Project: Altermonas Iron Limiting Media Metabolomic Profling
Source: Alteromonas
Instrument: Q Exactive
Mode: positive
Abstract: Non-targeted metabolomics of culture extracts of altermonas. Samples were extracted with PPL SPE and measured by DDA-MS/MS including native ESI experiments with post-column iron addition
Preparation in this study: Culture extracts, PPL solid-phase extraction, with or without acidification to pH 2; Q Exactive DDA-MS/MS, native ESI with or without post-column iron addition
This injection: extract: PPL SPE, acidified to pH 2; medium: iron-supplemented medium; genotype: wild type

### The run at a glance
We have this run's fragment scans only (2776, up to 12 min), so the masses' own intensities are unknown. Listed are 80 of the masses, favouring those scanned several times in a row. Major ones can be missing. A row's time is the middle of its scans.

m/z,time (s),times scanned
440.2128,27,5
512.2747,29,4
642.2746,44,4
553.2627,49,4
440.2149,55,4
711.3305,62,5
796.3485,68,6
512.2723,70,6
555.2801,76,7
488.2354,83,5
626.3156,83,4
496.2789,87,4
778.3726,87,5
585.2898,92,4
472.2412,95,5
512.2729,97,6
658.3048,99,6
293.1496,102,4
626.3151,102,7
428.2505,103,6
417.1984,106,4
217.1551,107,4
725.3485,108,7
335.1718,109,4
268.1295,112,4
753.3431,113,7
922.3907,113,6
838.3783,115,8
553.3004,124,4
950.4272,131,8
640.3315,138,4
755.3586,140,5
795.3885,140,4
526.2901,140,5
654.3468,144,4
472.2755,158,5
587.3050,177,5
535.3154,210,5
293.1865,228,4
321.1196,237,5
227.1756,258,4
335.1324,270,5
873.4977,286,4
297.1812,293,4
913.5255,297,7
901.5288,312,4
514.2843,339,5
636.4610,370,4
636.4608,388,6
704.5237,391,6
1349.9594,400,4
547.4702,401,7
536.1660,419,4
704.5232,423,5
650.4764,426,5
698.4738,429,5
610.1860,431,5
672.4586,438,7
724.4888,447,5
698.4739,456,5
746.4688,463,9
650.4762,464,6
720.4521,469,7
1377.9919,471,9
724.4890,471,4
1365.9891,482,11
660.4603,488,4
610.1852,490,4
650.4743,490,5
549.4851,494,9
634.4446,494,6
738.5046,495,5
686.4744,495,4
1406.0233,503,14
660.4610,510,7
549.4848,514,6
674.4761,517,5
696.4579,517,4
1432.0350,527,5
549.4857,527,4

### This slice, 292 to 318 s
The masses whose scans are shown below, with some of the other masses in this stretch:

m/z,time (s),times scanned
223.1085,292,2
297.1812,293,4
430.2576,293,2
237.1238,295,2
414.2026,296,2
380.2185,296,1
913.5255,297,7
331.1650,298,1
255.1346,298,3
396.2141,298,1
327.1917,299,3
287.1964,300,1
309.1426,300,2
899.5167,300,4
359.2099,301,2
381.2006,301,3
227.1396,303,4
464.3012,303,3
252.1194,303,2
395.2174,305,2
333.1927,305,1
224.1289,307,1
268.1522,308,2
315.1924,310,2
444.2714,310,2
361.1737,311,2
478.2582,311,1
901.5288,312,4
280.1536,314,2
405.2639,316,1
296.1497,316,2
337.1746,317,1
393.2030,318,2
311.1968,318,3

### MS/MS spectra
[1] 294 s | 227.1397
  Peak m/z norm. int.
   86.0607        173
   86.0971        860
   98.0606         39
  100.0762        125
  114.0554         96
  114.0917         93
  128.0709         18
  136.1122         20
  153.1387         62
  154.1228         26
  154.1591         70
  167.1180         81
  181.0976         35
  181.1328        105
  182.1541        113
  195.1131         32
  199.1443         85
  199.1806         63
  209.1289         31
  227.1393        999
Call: Ion formula C11H19N2O3+; adduct and structure open. Likely class: Carboxylic acids and derivatives.
Annotated peaks:
- m/z 86.0607 C4H8NO+
- m/z 86.0971 C5H12N+
- m/z 98.0606 C5H8NO+
- m/z 100.0762 C5H10NO+
- m/z 114.0554 C5H8NO2+
- m/z 114.0917 C6H12NO+
- m/z 153.1387 C9H17N2+ (loss of C2H2O3)
- m/z 167.1180 C9H15N2O+ (loss of C2H4O2)
- m/z 181.0976 C9H13N2O2+ (loss of C2H6O)
- m/z 181.1328 C10H17N2O+ (loss of CH2O2)
- m/z 199.1443 C10H19N2O2+ (loss of CO)
- m/z 227.1393 C11H19N2O3+ (precursor)

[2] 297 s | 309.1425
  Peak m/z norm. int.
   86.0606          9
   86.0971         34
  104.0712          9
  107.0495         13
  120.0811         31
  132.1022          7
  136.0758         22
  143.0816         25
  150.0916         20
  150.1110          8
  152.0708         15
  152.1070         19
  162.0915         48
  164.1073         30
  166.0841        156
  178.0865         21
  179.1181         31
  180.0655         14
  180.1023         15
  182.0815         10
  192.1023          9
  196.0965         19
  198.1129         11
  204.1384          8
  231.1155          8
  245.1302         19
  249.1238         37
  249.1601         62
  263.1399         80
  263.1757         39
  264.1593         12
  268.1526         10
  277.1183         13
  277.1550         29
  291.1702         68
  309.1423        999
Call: Ion formula C13H22N2NaO5+; adduct and structure open. This ion alone may not settle the call.
Annotated peaks:
- m/z 86.0606 C4H8NO+
- m/z 86.0971 C5H12N+
- m/z 104.0712 C4H10NO2+
- m/z 107.0495 C7H7O+
- m/z 120.0811 C8H10N+
- m/z 132.1022 C6H14NO2+
- m/z 136.0758 C8H10NO+
- m/z 143.0816 C6H11N2O2+
- m/z 150.0916 C9H12NO+
- m/z 152.0708 C8H10NO2+
- m/z 152.1070 C9H14NO+
- m/z 162.0915 C10H12NO+
- m/z 164.1073 C10H14NO+
- m/z 166.0841 C7H13NNaO2+
- m/z 178.0865 C10H12NO2+
- m/z 179.1181 C10H15N2O+
- m/z 180.0655 C9H10NO3+
- m/z 180.1023 C10H14NO2+
- m/z 182.0815 C9H12NO3+
- m/z 192.1023 C11H14NO2+
- m/z 196.0965 C10H14NO3+
- m/z 198.1129 C10H16NO3+
- m/z 249.1238 C13H17N2O3+
- m/z 309.1423 C13H22N2NaO5+ (precursor)

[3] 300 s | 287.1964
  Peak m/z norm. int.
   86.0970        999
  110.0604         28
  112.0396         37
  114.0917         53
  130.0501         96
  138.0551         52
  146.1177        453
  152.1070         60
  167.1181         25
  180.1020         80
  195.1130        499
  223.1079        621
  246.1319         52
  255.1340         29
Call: C14H27N2O4+; most likely C14H26N2O4 as [M+H]+. No structure assigned. Likely class: Carboxylic acids and derivatives.
Annotated peaks:
- m/z 86.0970 C5H12N+
- m/z 114.0917 C6H12NO+
- m/z 130.0501 C5H8NO3+
- m/z 138.0551 C7H8NO2+
- m/z 146.1177 C7H16NO2+
- m/z 152.1070 C9H14NO+

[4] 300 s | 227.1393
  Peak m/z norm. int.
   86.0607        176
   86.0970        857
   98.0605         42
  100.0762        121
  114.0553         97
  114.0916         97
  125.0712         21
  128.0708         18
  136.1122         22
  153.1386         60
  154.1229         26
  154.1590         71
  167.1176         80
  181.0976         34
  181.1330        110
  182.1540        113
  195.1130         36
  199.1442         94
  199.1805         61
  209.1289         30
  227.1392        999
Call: Ion formula C11H19N2O3+; adduct and structure open. Likely class: Carboxylic acids and derivatives.
Annotated peaks:
- m/z 86.0607 C4H8NO+
- m/z 86.0970 C5H12N+
- m/z 98.0605 C5H8NO+
- m/z 100.0762 C5H10NO+
- m/z 114.0553 C5H8NO2+
- m/z 114.0916 C6H12NO+
- m/z 153.1386 C9H17N2+ (loss of C2H2O3)
- m/z 167.1176 C9H15N2O+ (loss of C2H4O2)
- m/z 181.1330 C10H17N2O+ (loss of CH2O2)
- m/z 195.1130 C10H15N2O2+ (loss of CH4O)
- m/z 199.1442 C10H19N2O2+ (loss of CO)
- m/z 227.1392 C11H19N2O3+ (precursor)

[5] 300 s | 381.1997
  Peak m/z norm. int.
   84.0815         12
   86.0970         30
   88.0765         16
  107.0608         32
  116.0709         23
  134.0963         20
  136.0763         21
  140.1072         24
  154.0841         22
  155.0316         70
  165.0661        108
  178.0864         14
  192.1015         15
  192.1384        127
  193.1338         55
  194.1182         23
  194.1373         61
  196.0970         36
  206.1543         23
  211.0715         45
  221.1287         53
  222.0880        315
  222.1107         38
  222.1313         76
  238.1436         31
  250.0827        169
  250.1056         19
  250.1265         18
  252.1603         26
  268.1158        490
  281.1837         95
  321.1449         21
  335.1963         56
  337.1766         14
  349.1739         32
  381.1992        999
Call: C17H30N2NaO6+; most likely C17H30N2O6 as [M+Na]+. No structure assigned. Likely class: Carboxylic acids and derivatives. This ion alone may not settle the call.
Annotated peaks:
- m/z 86.0970 C5H12N+
- m/z 107.0608 C6H7N2+
- m/z 116.0709 C5H10NO2+
- m/z 134.0963 C9H12N+
- m/z 136.0763 C8H10NO+
- m/z 140.1072 C8H14NO+
- m/z 154.0841 C6H13NNaO2+
- m/z 155.0316 C5H8NaO4+
- m/z 165.0661 C8H9N2O2+
- m/z 192.1384 C12H18NO+
- m/z 193.1338 C11H17N2O+
- m/z 194.1182 C11H16NO2+
- m/z 196.0970 C10H14NO3+
- m/z 206.1543 C13H20NO+
- m/z 211.0715 C9H11N2O4+
- m/z 221.1287 C12H17N2O2+
- m/z 222.1107 C10H17NNaO3+
- m/z 238.1436 C13H20NO3+
- m/z 252.1603 C14H22NO3+
- m/z 268.1158 C11H19NNaO5+
- m/z 281.1837 C13H26N2NaO3+
- m/z 349.1739 C16H26N2NaO5+ (loss of CH4O)
- m/z 381.1992 C17H30N2NaO6+ (precursor)

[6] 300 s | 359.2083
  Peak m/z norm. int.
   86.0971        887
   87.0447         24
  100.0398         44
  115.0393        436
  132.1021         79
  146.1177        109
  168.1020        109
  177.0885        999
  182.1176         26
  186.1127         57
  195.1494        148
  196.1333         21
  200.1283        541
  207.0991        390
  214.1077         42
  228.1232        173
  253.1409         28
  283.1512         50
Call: Fragments with one fitting formula: 146.1177 C7H16NO2+, 132.1021 C6H14NO2+, 115.0393 C5H7O3+, 86.0971 C5H12N+. Often a marker: 86.0971 (leucine or isoleucine immonium); isomers are possible.

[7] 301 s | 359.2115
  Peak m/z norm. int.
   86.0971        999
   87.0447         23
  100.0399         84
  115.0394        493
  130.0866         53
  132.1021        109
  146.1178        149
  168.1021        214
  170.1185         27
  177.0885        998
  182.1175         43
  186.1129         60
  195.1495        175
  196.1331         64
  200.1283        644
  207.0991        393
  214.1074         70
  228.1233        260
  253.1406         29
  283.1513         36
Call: Fragments with one fitting formula: 146.1178 C7H16NO2+, 132.1021 C6H14NO2+, 130.0866 C6H12NO2+, 115.0394 C5H7O3+, 100.0399 C4H6NO2+, 86.0971 C5H12N+. Often a marker: 86.0971 (leucine or isoleucine immonium); isomers are possible.

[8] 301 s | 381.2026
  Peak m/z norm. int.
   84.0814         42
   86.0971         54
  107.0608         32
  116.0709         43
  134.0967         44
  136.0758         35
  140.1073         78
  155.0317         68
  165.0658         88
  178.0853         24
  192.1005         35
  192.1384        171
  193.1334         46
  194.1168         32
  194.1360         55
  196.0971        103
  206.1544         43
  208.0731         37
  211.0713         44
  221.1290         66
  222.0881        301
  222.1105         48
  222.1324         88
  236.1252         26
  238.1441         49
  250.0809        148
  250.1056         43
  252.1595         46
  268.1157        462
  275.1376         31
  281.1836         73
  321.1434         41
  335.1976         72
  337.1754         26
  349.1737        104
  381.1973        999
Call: Losses from the precursor: CH2O2 to 335.1976. Fragments with one fitting formula: 140.1073 C8H14NO+, 136.0758 C8H10NO+, 134.0967 C9H12N+, 116.0709 C5H10NO2+, 107.0608 C6H7N2+, 86.0971 C5H12N+, 84.0814 C5H10N+.

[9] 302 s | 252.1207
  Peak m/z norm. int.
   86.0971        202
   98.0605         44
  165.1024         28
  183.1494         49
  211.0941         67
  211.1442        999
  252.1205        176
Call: Ion formula C11H19NNaO4+; adduct and structure open. This ion alone may not settle the call. Much of the strong signal is not assigned to this ion.

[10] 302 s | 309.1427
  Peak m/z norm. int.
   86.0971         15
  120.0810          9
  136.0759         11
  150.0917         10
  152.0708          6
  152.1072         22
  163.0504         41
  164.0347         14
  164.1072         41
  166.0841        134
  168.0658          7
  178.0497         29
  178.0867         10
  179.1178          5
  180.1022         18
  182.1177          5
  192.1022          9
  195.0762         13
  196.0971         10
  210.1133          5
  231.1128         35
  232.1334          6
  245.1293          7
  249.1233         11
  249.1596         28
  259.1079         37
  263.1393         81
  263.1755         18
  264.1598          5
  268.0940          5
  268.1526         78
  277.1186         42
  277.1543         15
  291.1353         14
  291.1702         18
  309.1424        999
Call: Ion formula C13H22N2NaO5+; adduct and structure open. This ion alone may not settle the call.
Annotated peaks:
- m/z 86.0971 C5H12N+
- m/z 120.0810 C8H10N+
- m/z 136.0759 C8H10NO+
- m/z 150.0917 C9H12NO+
- m/z 152.0708 C8H10NO2+
- m/z 152.1072 C9H14NO+
- m/z 163.0504 C8H7N2O2+
- m/z 164.0347 C8H6NO3+
- m/z 164.1072 C10H14NO+
- m/z 166.0841 C7H13NNaO2+
- m/z 168.0658 C8H10NO3+
- m/z 178.0867 C10H12NO2+
- m/z 179.1178 C10H15N2O+
- m/z 180.1022 C10H14NO2+
- m/z 192.1022 C11H14NO2+
- m/z 195.0762 C9H11N2O3+
- m/z 196.0971 C10H14NO3+
- m/z 210.1133 C11H16NO3+ (loss of C2H6NNaO2)
- m/z 231.1128 C13H15N2O2+
- m/z 249.1233 C13H17N2O3+
- m/z 309.1424 C13H22N2NaO5+ (precursor)

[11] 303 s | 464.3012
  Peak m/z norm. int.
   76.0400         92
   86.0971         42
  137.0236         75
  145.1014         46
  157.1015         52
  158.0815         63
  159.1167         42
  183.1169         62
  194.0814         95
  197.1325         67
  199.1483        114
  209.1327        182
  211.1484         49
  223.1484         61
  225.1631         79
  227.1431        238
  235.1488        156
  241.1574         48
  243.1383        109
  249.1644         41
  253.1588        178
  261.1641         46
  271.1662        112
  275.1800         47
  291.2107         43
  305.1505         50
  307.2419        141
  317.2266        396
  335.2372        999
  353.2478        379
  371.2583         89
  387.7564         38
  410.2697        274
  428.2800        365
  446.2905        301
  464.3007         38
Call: C26H42NO6+; most likely C26H41NO6 as [M+H]+. No structure assigned. Likely class: Steroids and steroid derivatives.
Annotated peaks:
- m/z 76.0400 C2H6NO2+
- m/z 86.0971 C5H12N+
- m/z 137.0236 C7H5O3+
- m/z 145.1014 C11H13+
- m/z 157.1015 C12H13+
- m/z 158.0815 C7H12NO3+
- m/z 159.1167 C12H15+
- m/z 183.1169 C14H15+
- m/z 194.0814 C10H12NO3+
- m/z 197.1325 C15H17+
- m/z 199.1483 C15H19+
- m/z 209.1327 C16H17+
- m/z 211.1484 C16H19+
- m/z 223.1484 C17H19+
- m/z 225.1631 C17H21+
- m/z 227.1431 C16H19O+
- m/z 235.1488 C18H19+
- m/z 243.1383 C16H19O2+
- m/z 249.1644 C19H21+
- m/z 253.1588 C18H21O+
- m/z 307.2419 C23H31+
- m/z 317.2266 C24H29+
- m/z 335.2372 C24H31O+
- m/z 353.2478 C24H33O2+
- m/z 371.2583 C24H35O3+ (loss of C2H7NO3)
- m/z 410.2697 C26H36NO3+ (loss of 3 H2O)
- m/z 428.2800 C26H38NO4+ (loss of 2 H2O)
- m/z 446.2905 C26H40NO5+ (loss of H2O)
- m/z 464.3007 C26H42NO6+ (precursor)
Candidates for C26H41NO6 [M+H]+, with the chance of each:
- 7-oxo-glycodeoxycholate, CC(CCC(=O)NCC(=O)O)C1CCC2C3C(=O)CC4CC(O)CCC4(C)C3CC(O)C12C (0.50)
- none of these (0.50)

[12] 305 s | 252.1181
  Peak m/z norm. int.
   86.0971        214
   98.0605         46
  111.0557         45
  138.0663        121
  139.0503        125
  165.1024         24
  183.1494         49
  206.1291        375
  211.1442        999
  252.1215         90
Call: Fragments with one fitting formula: 138.0663 C6H8N3O+, 86.0971 C5H12N+. Often a marker: 86.0971 (leucine or isoleucine immonium); isomers are possible.

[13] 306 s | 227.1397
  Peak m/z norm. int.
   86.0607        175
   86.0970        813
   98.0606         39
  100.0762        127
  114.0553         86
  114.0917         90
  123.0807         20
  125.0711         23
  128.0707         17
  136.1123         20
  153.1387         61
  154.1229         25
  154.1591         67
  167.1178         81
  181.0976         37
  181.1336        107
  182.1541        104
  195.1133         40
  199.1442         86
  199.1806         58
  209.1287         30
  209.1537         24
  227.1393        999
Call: Ion formula C11H19N2O3+; adduct and structure open. Likely class: Carboxylic acids and derivatives.
Annotated peaks:
- m/z 86.0607 C4H8NO+
- m/z 86.0970 C5H12N+
- m/z 98.0606 C5H8NO+
- m/z 100.0762 C5H10NO+
- m/z 114.0553 C5H8NO2+
- m/z 114.0917 C6H12NO+
- m/z 153.1387 C9H17N2+ (loss of C2H2O3)
- m/z 167.1178 C9H15N2O+ (loss of C2H4O2)
- m/z 181.0976 C9H13N2O2+ (loss of C2H6O)
- m/z 181.1336 C10H17N2O+ (loss of CH2O2)
- m/z 195.1133 C10H15N2O2+ (loss of CH4O)
- m/z 199.1442 C10H19N2O2+ (loss of CO)
- m/z 227.1393 C11H19N2O3+ (precursor)

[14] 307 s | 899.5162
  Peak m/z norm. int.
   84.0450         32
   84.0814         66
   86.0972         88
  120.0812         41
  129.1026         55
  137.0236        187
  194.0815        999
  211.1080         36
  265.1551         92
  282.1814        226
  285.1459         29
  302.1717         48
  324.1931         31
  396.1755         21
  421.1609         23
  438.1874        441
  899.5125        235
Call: Fragments with one fitting formula: 129.1026 C6H13N2O+, 86.0972 C5H12N+, 84.0814 C5H10N+.

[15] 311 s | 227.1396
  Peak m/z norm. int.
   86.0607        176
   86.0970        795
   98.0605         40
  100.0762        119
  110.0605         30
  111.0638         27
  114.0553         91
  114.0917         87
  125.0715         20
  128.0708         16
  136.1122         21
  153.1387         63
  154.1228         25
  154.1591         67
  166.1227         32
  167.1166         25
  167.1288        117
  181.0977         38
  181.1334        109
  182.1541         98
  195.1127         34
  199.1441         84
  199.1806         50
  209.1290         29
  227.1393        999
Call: Ion formula C11H19N2O3+; adduct and structure open. Likely class: Carboxylic acids and derivatives.
Annotated peaks:
- m/z 86.0607 C4H8NO+
- m/z 86.0970 C5H12N+
- m/z 98.0605 C5H8NO+
- m/z 100.0762 C5H10NO+
- m/z 114.0553 C5H8NO2+
- m/z 114.0917 C6H12NO+
- m/z 153.1387 C9H17N2+ (loss of C2H2O3)
- m/z 181.0977 C9H13N2O2+ (loss of C2H6O)
- m/z 181.1334 C10H17N2O+ (loss of CH2O2)
- m/z 195.1127 C10H15N2O2+ (loss of CH4O)
- m/z 199.1441 C10H19N2O2+ (loss of CO)
- m/z 227.1393 C11H19N2O3+ (precursor)

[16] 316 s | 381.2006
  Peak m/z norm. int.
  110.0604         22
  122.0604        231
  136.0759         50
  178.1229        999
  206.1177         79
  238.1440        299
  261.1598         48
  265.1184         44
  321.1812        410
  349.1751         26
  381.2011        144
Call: Tentative composition C17H30N2NaO6+. This ion alone may not settle the call.
Annotated peaks:
- m/z 122.0604 C7H8NO+
- m/z 136.0759 C8H10NO+
- m/z 178.1229 C11H16NO+
- m/z 206.1177 C12H16NO2+
- m/z 238.1440 C13H20NO3+
- m/z 261.1598 C15H21N2O2+
- m/z 321.1812 C17H25N2O4+
- m/z 381.2011 C17H30N2NaO6+ (precursor)

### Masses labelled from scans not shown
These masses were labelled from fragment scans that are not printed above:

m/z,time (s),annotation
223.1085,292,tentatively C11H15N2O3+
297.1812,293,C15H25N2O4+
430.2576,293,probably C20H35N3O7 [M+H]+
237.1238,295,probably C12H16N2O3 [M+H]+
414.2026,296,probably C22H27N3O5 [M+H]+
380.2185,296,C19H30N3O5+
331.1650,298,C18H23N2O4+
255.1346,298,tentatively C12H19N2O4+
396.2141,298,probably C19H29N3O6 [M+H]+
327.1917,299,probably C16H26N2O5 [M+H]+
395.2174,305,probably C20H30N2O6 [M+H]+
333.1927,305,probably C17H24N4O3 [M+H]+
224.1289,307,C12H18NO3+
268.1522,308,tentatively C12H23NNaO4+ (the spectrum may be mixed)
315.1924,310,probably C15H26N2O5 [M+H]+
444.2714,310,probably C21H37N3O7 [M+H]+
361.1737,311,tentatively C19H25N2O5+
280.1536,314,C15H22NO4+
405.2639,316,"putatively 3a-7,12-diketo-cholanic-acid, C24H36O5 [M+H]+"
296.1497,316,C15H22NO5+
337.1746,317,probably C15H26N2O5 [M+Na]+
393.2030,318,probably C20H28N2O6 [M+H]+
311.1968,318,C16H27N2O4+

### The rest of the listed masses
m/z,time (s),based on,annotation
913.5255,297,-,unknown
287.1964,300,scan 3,probably C14H26N2O4 [M+H]+
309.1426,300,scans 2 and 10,probably C13H22N2NaO5+
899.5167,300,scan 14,unknown
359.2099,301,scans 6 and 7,unknown
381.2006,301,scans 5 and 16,probably C17H30N2O6 [M+Na]+
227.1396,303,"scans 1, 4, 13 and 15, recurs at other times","C11H19N2O3+ (perhaps background, or a peak's tail)"
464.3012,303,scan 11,probably C26H41NO6 [M+H]+
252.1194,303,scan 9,probably C11H19NNaO4+ (the spectrum may be mixed)
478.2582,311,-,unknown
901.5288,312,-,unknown